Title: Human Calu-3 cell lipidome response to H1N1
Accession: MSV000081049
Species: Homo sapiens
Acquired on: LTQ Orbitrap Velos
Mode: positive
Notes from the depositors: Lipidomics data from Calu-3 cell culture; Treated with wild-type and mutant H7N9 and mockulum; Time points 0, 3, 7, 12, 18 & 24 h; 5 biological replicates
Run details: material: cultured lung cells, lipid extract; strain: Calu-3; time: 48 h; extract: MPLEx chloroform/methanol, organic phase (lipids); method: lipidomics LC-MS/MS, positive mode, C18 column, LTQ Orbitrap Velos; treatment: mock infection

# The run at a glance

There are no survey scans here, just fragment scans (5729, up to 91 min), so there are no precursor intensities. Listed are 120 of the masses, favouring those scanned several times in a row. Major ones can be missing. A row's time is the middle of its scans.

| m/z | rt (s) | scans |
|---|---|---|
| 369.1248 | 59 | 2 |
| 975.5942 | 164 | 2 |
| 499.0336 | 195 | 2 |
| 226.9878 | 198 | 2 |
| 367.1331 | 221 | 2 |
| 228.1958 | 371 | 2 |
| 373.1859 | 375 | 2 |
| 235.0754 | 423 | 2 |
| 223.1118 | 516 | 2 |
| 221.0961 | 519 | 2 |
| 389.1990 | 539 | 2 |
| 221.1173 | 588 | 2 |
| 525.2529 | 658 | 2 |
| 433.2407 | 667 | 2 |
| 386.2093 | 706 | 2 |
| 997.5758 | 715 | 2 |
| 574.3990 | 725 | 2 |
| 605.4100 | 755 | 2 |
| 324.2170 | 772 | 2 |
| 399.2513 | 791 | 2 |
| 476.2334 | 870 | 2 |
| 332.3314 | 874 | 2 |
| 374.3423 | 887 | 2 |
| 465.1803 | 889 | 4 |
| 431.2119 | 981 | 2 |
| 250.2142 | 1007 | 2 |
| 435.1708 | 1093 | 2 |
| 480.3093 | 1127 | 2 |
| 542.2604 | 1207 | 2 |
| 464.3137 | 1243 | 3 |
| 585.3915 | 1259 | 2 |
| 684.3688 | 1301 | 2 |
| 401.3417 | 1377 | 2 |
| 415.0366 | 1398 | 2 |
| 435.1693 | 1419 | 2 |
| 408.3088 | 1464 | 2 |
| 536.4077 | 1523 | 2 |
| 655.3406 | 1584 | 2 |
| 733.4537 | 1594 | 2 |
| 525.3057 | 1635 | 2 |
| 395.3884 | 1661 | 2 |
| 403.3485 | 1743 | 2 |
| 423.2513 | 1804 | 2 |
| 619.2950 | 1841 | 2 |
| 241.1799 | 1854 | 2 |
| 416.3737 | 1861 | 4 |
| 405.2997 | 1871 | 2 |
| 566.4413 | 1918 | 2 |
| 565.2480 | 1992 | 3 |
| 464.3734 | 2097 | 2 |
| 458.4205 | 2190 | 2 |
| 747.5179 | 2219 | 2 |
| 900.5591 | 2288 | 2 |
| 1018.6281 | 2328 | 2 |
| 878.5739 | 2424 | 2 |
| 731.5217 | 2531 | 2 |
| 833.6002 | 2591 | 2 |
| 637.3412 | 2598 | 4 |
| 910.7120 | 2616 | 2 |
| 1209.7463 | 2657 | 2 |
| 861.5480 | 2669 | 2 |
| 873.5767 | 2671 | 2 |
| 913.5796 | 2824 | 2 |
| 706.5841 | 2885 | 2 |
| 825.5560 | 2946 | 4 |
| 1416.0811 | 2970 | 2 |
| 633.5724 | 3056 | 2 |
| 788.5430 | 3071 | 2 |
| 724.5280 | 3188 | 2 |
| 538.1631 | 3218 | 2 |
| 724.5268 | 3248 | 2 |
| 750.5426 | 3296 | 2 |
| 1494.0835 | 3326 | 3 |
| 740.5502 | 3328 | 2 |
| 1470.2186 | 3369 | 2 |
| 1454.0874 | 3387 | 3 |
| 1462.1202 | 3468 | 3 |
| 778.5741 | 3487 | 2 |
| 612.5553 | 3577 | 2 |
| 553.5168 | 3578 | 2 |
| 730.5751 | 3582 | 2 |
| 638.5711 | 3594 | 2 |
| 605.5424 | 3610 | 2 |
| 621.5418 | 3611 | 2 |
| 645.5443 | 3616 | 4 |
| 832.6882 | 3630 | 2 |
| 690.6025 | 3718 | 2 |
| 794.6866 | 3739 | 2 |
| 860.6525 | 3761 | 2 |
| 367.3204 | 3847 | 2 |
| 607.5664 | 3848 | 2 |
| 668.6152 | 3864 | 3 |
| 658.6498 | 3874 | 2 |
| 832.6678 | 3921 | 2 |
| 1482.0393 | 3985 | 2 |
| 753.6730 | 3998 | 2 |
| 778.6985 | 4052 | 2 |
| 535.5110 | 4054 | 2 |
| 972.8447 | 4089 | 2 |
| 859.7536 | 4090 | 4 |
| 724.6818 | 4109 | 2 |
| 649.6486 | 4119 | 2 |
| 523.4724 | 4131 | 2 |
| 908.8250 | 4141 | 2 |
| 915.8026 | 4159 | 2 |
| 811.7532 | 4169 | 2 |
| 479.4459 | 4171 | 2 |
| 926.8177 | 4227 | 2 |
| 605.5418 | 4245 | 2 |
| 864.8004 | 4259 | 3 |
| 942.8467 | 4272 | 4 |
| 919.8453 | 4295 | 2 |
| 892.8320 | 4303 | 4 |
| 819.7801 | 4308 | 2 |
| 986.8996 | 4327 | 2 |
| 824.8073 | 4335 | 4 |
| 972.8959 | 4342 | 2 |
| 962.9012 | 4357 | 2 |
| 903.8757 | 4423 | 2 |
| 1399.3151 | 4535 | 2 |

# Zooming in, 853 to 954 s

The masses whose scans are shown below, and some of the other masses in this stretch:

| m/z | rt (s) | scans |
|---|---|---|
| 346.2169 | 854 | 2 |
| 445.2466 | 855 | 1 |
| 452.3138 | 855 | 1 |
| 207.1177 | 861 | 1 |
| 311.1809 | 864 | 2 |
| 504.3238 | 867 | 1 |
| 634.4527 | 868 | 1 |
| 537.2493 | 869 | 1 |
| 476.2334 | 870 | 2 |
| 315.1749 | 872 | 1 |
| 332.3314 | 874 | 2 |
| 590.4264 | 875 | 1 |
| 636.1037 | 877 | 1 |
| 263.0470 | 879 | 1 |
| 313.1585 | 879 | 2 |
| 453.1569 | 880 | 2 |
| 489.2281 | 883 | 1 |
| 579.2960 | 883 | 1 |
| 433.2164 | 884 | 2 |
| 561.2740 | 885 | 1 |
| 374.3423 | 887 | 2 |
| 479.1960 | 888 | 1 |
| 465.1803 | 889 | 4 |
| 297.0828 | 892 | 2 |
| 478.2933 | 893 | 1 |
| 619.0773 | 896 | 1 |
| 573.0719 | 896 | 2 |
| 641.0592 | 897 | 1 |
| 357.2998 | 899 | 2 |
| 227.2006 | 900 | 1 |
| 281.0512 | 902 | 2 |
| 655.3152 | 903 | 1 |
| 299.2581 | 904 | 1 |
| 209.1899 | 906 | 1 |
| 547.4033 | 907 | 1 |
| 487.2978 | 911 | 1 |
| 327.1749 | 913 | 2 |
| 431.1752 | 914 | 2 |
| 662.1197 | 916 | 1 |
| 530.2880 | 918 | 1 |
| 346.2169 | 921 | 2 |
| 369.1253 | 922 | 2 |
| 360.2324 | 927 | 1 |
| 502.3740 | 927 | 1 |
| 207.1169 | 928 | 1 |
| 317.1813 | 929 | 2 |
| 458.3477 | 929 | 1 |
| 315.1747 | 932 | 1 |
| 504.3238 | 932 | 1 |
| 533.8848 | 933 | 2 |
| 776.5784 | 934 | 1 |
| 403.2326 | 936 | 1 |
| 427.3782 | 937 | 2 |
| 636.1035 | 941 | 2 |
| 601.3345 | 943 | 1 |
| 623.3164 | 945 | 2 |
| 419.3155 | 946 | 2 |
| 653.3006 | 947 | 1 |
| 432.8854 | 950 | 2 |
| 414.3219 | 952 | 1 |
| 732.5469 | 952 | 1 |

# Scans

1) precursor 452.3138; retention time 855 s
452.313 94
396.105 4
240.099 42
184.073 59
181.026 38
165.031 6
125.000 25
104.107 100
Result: Ion C22H47NO6P+, likely [M+H]+ of C22H46NO6P; structure open. Confidence 0.93.
Annotated peaks:
- 104.107 C5H14NO+
- 125.000 C2H6O4P+
- 165.031 C5H10O4P+
- 181.026 C5H10O5P+
- 184.073 C5H15NO4P+
- 240.099 C8H19NO5P+
- 452.313 C22H47NO6P+ (precursor)

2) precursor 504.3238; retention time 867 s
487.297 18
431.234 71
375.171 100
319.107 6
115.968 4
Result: Ion formula probably C29H47NO4P+. Confidence 0.59.
Annotated peaks:
- 375.171 C21H28O4P+
- 431.234 C25H36O4P+ (C4H11N lost)
- 487.297 C29H44O4P+ (NH3 lost)
Chance of each structure for C29H43O4P [M+NH4]+:
- 0.38 CC(C)(C)c1cc2c(c(C(C)(C)C)c1)OP(=O)(O)Oc1c(cc(C(C)(C)C)cc1C(C)(C)C)C2
- 0.62 not listed

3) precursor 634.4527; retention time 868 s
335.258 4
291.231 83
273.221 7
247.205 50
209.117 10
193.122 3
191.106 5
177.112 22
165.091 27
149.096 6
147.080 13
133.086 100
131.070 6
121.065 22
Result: Tentatively Nonoxynol-9, CCCCCCCCCc1ccc(OCCOCCOCCOCCOCCOCCOCCOCCOCCO)cc1 (C33H60O10, [M+NH4]+). Confidence 0.52.
Annotated peaks:
- 121.065 C8H9O+
- 131.070 C6H11O3+
- 133.086 C6H13O3+
- 147.080 C10H11O+
- 149.096 C10H13O+
- 165.091 C10H13O2+
- 177.112 C8H17O4+
- 191.106 C12H15O2+
- 209.117 C12H17O3+
- 247.205 C17H27O+
- 273.221 C19H29O+
- 291.231 C19H31O2+
- 335.258 C21H35O3+
Chance of each structure for C33H60O10 [M+NH4]+:
- 0.52 Nonoxynol-9, CCCCCCCCCc1ccc(OCCOCCOCCOCCOCCOCCOCCOCCOCCO)cc1
- 0.07 CCC(C)CCC(CC)c1ccc(OCCOCCOCCOCCOCCOCCOCCOCCOCCO)cc1
- 0.06 CCC(C)CC(C)(CC)c1ccc(OCCOCCOCCOCCOCCOCCOCCOCCOCCO)cc1
- 0.05 CCCCCCC(C)(C)c1ccc(OCCOCCOCCOCCOCCOCCOCCOCCOCCO)cc1
- 0.30 not listed

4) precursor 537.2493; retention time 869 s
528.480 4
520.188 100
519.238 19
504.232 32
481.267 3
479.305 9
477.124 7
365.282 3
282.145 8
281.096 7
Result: Reads as siloxane background ion. A better scan would help confirm this. Confidence 0.93.

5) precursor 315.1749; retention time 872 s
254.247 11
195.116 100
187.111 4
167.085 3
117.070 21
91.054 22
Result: Ion formula probably C23H23O+. Confidence 0.50.
Annotated peaks:
- 91.054 C7H7+
- 117.070 C9H9+
- 195.116 C15H15+
Chance of each structure for C23H22O [M+H]+:
- 0.09 1,3,4-triphenylpentan-1-one, CC(c1ccccc1)C(CC(=O)c1ccccc1)c1ccccc1
- 0.04 1,3,5-triphenylpentan-1-one, O=C(CC(CCc1ccccc1)c1ccccc1)c1ccccc1
- 0.03 CCC(CC(=O)c1ccccc1)(c1ccccc1)c1ccccc1 (in silico)
- 0.84 not listed

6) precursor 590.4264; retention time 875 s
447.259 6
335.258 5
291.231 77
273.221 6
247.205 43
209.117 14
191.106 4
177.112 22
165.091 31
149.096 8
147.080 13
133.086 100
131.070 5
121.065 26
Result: [M+NH4]+ of C31H56O9; a weak lead is CCCCCCCCCc1ccc(OCCOCCOCCOCCOCCOCCOCCOCCO)cc1 or something close to it. Confidence 0.52.
Annotated peaks:
- 121.065 C8H9O+
- 131.070 C6H11O3+
- 147.080 C10H11O+
- 149.096 C10H13O+
- 165.091 C10H13O2+
- 191.106 C12H15O2+
- 209.117 C12H17O3+
- 247.205 C17H27O+
- 273.221 C19H29O+
- 291.231 C19H31O2+
- 447.259 C22H39O9+
Chance of each structure for C31H56O9 [M+NH4]+:
- 0.32 CCCCCCCCCc1ccc(OCCOCCOCCOCCOCCOCCOCCOCCO)cc1
- 0.06 CCCCCCC(C)(C)c1ccc(OCCOCCOCCOCCOCCOCCOCCOCCO)cc1
- 0.04 CCC(C)CCC(CC)c1ccc(OCCOCCOCCOCCOCCOCCOCCOCCO)cc1
- 0.04 CCCCC(CCCC)c1ccc(OCCOCCOCCOCCOCCOCCOCCOCCO)cc1
- 0.03 CCCCCC(C)(CC)c1ccc(OCCOCCOCCOCCOCCOCCOCCOCCO)cc1
- 0.51 not listed

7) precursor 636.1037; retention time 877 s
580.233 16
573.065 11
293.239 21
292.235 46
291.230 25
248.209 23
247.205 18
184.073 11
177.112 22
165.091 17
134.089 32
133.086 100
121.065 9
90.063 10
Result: Small ions: 133.086 C6H13O3+, 121.065 C8H9O+. Formula: undetermined. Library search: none.

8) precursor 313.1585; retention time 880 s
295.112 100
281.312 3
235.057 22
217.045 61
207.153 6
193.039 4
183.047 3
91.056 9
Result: Composition C23H21O+; not identified further. A better scan would help confirm this. Much of the strong signal is not assigned to this ion.

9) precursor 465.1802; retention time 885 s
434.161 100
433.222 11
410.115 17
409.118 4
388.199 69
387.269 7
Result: Candidate ion formulas, none certain: C21H29N4O6S+, score 0.13. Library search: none.

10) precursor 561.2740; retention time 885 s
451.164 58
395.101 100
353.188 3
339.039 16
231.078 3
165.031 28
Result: Candidate ion formulas, none certain: C27H47O8P2+, score 0.31; C32H43NaO5P+, score 0.08. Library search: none.

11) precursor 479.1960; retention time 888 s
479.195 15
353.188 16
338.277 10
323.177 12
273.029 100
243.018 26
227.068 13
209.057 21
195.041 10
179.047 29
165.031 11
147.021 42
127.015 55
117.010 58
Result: Ion C21H37O8P2+, likely [M+H]+ of C21H36O8P2; structure open. Confidence 0.81.
Annotated peaks:
- 127.015 C2H8O4P+
- 147.021 C5H8O3P+
- 165.031 C5H10O4P+
- 179.047 C6H12O4P+
- 195.041 C6H12O5P+
- 209.057 C7H14O5P+
- 243.018 C6H13O6P2+
- 273.029 C7H15O7P2+
- 323.177 C18H28O3P+
- 353.188 C19H30O4P+
- 479.195 C21H37O8P2+ (precursor)
Chance of each structure for C21H36O8P2 [M+H]+:
- 0.13 COP(=O)(OC)OCC1(CO)COP(Oc2ccc(C(C)(C)C)cc2C(C)(C)C)OC1 (in silico)
- 0.87 not listed

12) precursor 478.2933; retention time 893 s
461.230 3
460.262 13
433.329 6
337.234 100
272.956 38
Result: Ion formula probably C23H45NO7P+. A better scan would help confirm this.

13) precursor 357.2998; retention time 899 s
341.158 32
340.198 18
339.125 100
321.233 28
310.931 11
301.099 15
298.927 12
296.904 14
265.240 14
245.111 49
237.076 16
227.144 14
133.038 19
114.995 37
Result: Ion formula probably C21H41O4+. A better scan would help confirm this.

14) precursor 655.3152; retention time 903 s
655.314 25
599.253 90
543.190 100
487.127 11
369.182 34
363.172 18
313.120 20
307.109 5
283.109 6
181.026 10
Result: Neutral losses: C4H8 to 599.253. Candidate ion formulas, none certain: C40H44N2NaO5+, score 0.40. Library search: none.

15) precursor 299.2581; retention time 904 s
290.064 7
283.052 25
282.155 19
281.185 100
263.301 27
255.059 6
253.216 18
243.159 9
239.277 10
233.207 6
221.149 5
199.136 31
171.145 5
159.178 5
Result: Ion formula probably C18H35O3+. Much of the strong signal is not assigned to this ion.

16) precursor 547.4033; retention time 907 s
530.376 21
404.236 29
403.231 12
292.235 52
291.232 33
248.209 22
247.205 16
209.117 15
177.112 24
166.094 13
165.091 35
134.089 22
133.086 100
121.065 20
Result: Neutral losses: NH3 to 530.376. Small ions: 133.086 C6H13O3+, 121.065 C8H9O+. Formula: undetermined. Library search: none.

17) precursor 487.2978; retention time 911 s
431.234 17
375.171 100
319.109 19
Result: Ion C29H44O4P+, likely [M+H]+ of C29H43O4P; structure open. Confidence 0.92.
Annotated peaks:
- 319.109 C17H20O4P+
- 375.171 C21H28O4P+
- 431.234 C25H36O4P+ (C4H8 lost)
Chance of each structure for C29H43O4P [M+H]+:
- 0.47 CC(C)(C)c1cc2c(c(C(C)(C)C)c1)OP(=O)(O)Oc1c(cc(C(C)(C)C)cc1C(C)(C)C)C2
- 0.04 CC(C)(C)c1ccc2c(C(C)(C)C)c1Cc1c(C(C)(C)C)ccc(c1C(C)(C)C)OP(=O)(O)O2
- 0.04 COP1(=O)Oc2c(cc(C(C)(C)C)cc2C(C)(C)C)-c2cc(C(C)(C)C)cc(C(C)(C)C)c2O1
- 0.04 CC(C)(C)c1cc2c(c(C(C)(C)C)c1)Cc1c(cc(C(C)(C)C)cc1C(C)(C)C)OP(=O)(O)O2
- 0.41 not listed

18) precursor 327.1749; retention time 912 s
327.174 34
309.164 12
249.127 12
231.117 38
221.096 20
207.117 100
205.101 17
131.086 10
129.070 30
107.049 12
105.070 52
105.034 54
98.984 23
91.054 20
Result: Composition C24H23O+; not identified further. Confidence 0.93.
Annotated peaks:
- 91.054 C7H7+
- 105.034 C7H5O+
- 105.070 C8H9+
- 107.049 C7H7O+
- 129.070 C10H9+
- 131.086 C10H11+
- 205.101 C16H13+
- 207.117 C16H15+
- 221.096 C16H13O+
- 231.117 C18H15+ (C6H8O lost)
- 249.127 C18H17O+ (C6H6 lost)
- 309.164 C24H21+ (H2O lost)
- 327.174 C24H23O+ (precursor)

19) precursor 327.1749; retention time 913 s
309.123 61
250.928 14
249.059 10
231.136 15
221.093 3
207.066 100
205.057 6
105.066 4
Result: Composition C24H23O+; not identified further. A better scan would help confirm this. Much of the strong signal is not assigned to this ion.

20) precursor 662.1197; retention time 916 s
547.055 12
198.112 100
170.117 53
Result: Candidate ion formulas, none certain: C25H28NO20+, score 0.74. If C25H28NO20+: fragment formulas: 547.055 C20H19O18+, 198.112 C10H16NO3+, 170.117 C9H16NO2+. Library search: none.

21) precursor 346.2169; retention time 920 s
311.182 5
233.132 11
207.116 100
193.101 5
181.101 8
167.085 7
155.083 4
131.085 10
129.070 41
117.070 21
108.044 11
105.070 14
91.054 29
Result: Ion formula probably C24H28NO+. Confidence 0.82.
Annotated peaks:
- 91.054 C7H7+
- 105.070 C8H9+
- 117.070 C9H9+
- 129.070 C10H9+
- 131.085 C10H11+
- 167.085 C13H11+
- 181.101 C14H13+
- 193.101 C15H13+
- 207.116 C16H15+
- 233.132 C18H17+

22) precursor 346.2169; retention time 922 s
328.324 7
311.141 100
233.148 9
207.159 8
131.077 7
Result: Ion formula probably C24H28NO+. A better scan would help confirm this. Much of the strong signal is not assigned to this ion.

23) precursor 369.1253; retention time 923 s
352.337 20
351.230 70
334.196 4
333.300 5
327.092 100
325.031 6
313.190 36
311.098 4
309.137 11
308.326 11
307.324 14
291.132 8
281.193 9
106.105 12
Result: Composition C21H22O4P+; not identified further. A better scan would help confirm this.

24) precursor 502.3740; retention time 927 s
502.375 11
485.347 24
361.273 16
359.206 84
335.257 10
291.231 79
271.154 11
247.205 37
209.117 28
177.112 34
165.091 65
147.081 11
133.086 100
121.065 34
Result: [M+NH4]+ of C27H48O7; a weak lead is CCCCCCCCCc1ccc(OCCOCCOCCOCCOCCOCCO)cc1 or something close to it. Confidence 0.51. Likely class: Benzene and substituted derivatives.
Annotated peaks:
- 121.065 C8H9O+
- 147.081 C10H11O+
- 165.091 C10H13O2+
- 209.117 C12H17O3+
- 247.205 C17H27O+
- 271.154 C14H23O5+
- 359.206 C18H31O7+
- 485.347 C27H49O7+ (NH3 lost)
- 502.375 C27H52NO7+ (precursor)
Chance of each structure for C27H48O7 [M+NH4]+:
- 0.27 CCCCCCCCCc1ccc(OCCOCCOCCOCCOCCOCCO)cc1
- 0.27 CCCCCCC(C)(C)c1ccc(OCCOCCOCCOCCOCCOCCO)cc1
- 0.04 CCC(C)CCC(CC)c1ccc(OCCOCCOCCOCCOCCOCCO)cc1
- 0.42 not listed

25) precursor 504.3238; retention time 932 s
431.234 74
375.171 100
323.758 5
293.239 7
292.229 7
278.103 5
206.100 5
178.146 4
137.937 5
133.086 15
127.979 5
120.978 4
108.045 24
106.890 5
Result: Ion formula probably C29H47NO4P+. Confidence 0.80.
Annotated peaks:
- 375.171 C21H28O4P+
- 431.234 C25H36O4P+ (C4H11N lost)

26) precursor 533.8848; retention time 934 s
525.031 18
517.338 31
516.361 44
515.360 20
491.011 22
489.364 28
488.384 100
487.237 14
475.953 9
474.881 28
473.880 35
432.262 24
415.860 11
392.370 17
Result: Reads as inorganic or metal-containing ion. A better scan would help confirm this. Confidence 0.78.

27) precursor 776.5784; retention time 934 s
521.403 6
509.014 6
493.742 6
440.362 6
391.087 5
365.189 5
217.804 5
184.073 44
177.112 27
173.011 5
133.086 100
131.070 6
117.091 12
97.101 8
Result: Small ions: 133.086 C6H13O3+, 131.070 C6H11O3+, 97.101 C7H13+. Formula: undetermined. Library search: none.

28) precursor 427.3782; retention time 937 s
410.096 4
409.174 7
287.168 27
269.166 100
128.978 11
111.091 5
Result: Composition C26H51O4+; not identified further. A better scan would help confirm this. Much of the strong signal is not assigned to this ion.

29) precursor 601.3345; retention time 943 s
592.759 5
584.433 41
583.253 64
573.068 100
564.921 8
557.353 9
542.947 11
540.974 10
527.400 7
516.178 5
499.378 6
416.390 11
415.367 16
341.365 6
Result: Composition C27H54O12P+; not identified further. Another ion of the same compound would help confirm this. Much of the strong signal is not assigned to this ion.

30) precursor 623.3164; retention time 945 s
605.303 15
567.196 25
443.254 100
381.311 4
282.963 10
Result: Likely the lipid LPI 18:0 (C27H53O12P, [M+Na]+). A better scan would help confirm this. Confidence 0.72.
Annotated peaks:
- 443.254 C21H41NaO6P+

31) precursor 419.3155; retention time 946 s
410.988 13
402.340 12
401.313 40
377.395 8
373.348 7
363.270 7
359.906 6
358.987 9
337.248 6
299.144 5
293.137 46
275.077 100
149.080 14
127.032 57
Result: Composition C26H43O4+; not identified further. A better scan would help confirm this. Much of the strong signal is not assigned to this ion.

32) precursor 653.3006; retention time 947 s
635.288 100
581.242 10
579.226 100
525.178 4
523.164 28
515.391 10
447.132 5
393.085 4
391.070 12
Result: Neutral losses: H2O to 635.288. Candidate ion formulas, none certain: C40H42N2NaO5+, score 0.67. Top candidate: [M+Na]+ of C40H42N2O5. If C40H42N2NaO5+: assigned product ions: 635.288 C40H40N2NaO4+, 579.226 C36H32N2NaO4+, 525.178 C32H26N2NaO4+, 523.164 C32H24N2NaO4+. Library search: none.

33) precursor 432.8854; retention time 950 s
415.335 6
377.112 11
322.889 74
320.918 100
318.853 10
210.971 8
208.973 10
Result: Reads as inorganic or metal-containing ion. A better scan would help confirm this. Confidence 0.78.

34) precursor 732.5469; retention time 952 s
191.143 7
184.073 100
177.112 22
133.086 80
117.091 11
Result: Small ions: 133.086 C6H13O3+, 117.091 C6H13O2+. Formula: undetermined. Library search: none.

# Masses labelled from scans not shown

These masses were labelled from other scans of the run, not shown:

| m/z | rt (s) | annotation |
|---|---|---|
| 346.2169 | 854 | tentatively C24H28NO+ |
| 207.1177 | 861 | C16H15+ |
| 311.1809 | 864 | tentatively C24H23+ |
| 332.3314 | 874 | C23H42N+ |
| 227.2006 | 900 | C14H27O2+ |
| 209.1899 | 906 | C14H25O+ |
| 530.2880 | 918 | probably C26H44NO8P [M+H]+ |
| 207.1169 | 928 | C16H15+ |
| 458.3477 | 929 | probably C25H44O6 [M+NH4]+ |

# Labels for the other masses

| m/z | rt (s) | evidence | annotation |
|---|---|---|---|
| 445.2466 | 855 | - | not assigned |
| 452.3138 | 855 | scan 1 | probably C22H46NO6P [M+H]+ |
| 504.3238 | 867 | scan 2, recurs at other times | tentatively C29H47NO4P+ (perhaps background, or a peak's tail) |
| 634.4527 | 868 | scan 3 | tentatively Nonoxynol-9, C33H60O10 [M+NH4]+, usually a lab contaminant |
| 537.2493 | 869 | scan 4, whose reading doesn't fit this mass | not assigned |
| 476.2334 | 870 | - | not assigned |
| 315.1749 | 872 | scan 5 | tentatively C23H23O+ |
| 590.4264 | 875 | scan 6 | tentatively CCCCCCCCCc1ccc(OCCOCCOCCOCCOCCOCCOCCOCCO)cc1 or an isomer, C31H56O9 [M+NH4]+, usually a lab contaminant |
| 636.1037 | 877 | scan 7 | not assigned |
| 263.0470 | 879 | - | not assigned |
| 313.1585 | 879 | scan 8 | probably C23H21O+ (the spectrum may be mixed) |
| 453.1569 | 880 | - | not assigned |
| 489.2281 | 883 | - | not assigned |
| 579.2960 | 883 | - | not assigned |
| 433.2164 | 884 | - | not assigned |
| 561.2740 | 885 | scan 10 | not assigned |
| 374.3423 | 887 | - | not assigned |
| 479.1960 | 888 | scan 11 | probably C21H36O8P2 [M+H]+ |
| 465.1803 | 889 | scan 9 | not assigned |
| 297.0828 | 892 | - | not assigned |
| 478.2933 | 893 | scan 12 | tentatively C23H45NO7P+ |
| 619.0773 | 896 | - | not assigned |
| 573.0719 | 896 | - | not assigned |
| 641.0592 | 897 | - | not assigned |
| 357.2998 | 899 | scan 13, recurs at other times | tentatively C21H41O4+ (perhaps background, or a peak's tail) |
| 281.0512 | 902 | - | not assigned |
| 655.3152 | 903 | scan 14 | not assigned |
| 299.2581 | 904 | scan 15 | tentatively C18H35O3+ (the spectrum may be mixed) |
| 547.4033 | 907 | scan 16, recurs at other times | not assigned (perhaps background, or a peak's tail) |
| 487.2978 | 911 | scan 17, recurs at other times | probably C29H43O4P [M+H]+ (perhaps background, or a peak's tail) |
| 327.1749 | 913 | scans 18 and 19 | C24H23O+ |
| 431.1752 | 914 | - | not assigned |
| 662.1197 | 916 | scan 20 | not assigned |
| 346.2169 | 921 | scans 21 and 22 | tentatively C24H28NO+ |
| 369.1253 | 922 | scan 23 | probably C21H22O4P+ |
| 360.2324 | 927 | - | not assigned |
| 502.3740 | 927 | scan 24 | tentatively CCCCCCCCCc1ccc(OCCOCCOCCOCCOCCOCCO)cc1 or an isomer, C27H48O7 [M+NH4]+, usually a lab contaminant |
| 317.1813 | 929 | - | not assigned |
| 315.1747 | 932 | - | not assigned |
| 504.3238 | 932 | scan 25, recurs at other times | tentatively C29H47NO4P+ (perhaps background, or a peak's tail) |
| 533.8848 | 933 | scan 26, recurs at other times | probably an inorganic or metal-containing ion (perhaps background, or a peak's tail) |
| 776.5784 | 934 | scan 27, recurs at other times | not assigned (perhaps background, or a peak's tail) |
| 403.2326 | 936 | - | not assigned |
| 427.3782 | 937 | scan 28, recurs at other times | probably C26H51O4+ (the spectrum may be mixed) (perhaps background, or a peak's tail) |
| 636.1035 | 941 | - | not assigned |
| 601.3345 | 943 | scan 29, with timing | probably [M+H]+ of the molecule that gives 623.3164 (likely LPI 18:0) |
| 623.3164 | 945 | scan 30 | likely LPI 18:0, C27H53O12P [M+Na]+ |
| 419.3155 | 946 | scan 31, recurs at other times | probably C26H43O4+ (the spectrum may be mixed) (perhaps background, or a peak's tail) |
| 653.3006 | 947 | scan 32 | not assigned |
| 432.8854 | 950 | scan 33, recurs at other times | probably an inorganic or metal-containing ion (perhaps background, or a peak's tail) |
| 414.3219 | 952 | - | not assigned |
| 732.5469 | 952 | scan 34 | not assigned |

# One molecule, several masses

- At 945 s, 2 masses probably come from one molecule, likely LPI 18:0 (C27H53O12P): 623.3164 [M+Na]+ and 601.3345 [M+H]+.